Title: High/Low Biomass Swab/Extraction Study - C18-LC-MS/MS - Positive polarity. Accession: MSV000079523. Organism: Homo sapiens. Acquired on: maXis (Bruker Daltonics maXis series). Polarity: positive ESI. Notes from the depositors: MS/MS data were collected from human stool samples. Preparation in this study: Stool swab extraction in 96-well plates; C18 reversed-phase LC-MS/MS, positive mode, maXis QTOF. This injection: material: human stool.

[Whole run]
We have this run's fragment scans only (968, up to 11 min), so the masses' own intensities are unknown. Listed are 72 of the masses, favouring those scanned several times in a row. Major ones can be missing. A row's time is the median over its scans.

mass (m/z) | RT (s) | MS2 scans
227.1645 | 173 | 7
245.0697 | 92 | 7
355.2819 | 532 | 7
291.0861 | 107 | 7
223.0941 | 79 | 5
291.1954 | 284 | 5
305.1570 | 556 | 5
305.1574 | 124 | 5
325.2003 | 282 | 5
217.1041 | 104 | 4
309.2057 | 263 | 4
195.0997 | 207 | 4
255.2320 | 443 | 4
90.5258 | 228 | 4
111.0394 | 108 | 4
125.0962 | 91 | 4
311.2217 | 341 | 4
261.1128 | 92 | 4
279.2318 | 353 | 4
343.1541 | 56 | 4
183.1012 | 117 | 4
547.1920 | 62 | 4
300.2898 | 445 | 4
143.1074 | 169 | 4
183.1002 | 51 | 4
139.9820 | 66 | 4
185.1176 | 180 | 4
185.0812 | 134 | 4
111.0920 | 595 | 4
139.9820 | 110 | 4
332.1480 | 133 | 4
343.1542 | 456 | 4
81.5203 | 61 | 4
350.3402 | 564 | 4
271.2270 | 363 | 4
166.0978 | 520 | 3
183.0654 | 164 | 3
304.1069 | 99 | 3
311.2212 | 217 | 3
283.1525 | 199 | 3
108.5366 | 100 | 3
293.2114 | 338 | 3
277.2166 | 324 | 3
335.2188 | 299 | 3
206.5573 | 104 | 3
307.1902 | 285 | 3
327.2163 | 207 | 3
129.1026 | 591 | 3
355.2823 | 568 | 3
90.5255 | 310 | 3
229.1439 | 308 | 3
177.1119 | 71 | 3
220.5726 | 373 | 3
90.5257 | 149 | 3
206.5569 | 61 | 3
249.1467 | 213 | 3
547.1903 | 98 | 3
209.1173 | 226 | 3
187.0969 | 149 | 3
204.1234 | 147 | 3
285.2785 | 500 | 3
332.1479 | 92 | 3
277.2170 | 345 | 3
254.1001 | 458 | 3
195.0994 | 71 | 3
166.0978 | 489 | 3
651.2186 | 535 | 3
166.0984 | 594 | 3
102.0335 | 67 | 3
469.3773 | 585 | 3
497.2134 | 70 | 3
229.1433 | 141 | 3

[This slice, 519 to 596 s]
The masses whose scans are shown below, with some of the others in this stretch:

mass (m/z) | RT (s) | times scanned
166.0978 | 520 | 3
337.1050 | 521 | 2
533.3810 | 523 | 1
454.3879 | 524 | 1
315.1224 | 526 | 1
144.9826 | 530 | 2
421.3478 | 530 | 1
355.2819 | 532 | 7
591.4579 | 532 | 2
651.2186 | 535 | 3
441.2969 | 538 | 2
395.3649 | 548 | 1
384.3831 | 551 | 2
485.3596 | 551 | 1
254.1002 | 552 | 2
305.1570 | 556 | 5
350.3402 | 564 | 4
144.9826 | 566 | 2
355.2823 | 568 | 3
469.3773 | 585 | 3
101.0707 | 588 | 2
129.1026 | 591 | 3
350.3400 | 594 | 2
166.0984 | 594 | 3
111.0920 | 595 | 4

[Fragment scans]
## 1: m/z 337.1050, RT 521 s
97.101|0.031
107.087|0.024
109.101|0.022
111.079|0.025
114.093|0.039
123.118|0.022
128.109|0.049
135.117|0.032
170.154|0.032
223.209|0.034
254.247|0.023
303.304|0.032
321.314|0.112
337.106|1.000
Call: Best ion formula, uncertain: C18H18NaO5+. This ion alone may not settle the call.

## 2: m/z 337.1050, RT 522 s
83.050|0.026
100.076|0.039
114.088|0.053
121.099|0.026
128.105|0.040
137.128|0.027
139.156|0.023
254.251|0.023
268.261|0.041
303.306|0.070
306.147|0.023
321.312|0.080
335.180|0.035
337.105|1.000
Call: Best ion formula, uncertain: C18H18NaO5+. This ion alone may not settle the call.

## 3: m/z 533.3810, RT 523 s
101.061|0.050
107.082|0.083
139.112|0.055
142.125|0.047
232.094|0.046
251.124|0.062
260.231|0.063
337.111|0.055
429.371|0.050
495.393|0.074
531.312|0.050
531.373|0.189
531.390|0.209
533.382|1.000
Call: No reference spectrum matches. Formula: undetermined. Small ions: 101.061 C5H9O2+.

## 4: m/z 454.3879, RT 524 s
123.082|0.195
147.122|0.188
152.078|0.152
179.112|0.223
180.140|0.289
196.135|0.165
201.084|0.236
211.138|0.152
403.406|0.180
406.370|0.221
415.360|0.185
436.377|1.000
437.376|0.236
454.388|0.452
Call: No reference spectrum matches. Ranked ion formulas (unconfirmed): C27H52NO4+ 0.91. If right, neutral C27H51NO4, [M+H]+. If C27H52NO4+: assigned product ions: 436.377 C27H50NO3+, 406.370 C26H48NO2+, 180.140 C11H18NO+, 123.082 C8H11O+. Neutral losses: H2O to 436.377.

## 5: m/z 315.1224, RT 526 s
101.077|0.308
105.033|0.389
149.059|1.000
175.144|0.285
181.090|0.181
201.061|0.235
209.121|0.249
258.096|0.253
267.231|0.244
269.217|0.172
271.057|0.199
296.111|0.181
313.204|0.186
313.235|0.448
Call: Best ion formula, uncertain: C18H19O5+. A better scan would help confirm this. Much of the strong signal is not assigned to this ion.

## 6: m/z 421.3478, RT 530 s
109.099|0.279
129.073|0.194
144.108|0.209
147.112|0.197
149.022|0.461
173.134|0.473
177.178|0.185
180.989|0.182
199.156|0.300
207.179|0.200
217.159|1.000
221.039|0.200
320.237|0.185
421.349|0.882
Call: Best ion formula, uncertain: C30H45O+.

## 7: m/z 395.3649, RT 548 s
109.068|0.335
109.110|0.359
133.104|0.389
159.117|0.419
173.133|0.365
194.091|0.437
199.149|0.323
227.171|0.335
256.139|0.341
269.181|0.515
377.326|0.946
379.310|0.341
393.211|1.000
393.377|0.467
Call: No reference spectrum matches. Formula: undetermined. Small ions: 173.133 C13H17+.

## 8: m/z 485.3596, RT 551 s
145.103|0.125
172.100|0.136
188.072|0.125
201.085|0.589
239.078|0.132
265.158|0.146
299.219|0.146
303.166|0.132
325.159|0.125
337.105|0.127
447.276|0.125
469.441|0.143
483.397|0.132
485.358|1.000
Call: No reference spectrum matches. Formula: undetermined.

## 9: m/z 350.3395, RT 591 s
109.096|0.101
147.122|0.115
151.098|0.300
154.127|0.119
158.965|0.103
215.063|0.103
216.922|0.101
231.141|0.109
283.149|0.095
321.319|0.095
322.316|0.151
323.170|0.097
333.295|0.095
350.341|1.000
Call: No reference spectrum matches. Formula: undetermined.

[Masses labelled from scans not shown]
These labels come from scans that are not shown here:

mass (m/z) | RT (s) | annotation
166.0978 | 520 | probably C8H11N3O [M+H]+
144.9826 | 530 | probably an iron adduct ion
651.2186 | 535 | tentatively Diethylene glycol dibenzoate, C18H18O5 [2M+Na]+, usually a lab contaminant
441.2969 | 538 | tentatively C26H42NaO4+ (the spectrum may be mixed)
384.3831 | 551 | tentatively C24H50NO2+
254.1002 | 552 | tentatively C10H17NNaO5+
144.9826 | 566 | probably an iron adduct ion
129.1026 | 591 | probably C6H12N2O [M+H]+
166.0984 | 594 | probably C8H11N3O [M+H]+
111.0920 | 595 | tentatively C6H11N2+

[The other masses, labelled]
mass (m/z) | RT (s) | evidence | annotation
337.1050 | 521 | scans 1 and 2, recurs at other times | tentatively C18H18NaO5+ (perhaps background, or a peak's tail)
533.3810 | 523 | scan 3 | unlabelled
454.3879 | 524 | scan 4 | unlabelled
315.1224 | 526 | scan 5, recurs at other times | tentatively C18H19O5+ (the spectrum may be mixed) (perhaps background, or a peak's tail)
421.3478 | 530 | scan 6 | tentatively C30H45O+
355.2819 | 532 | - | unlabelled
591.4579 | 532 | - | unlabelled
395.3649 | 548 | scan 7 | unlabelled
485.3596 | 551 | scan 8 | unlabelled
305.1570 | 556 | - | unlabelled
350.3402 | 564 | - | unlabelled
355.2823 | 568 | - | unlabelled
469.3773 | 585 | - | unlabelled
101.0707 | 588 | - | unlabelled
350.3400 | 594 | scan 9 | unlabelled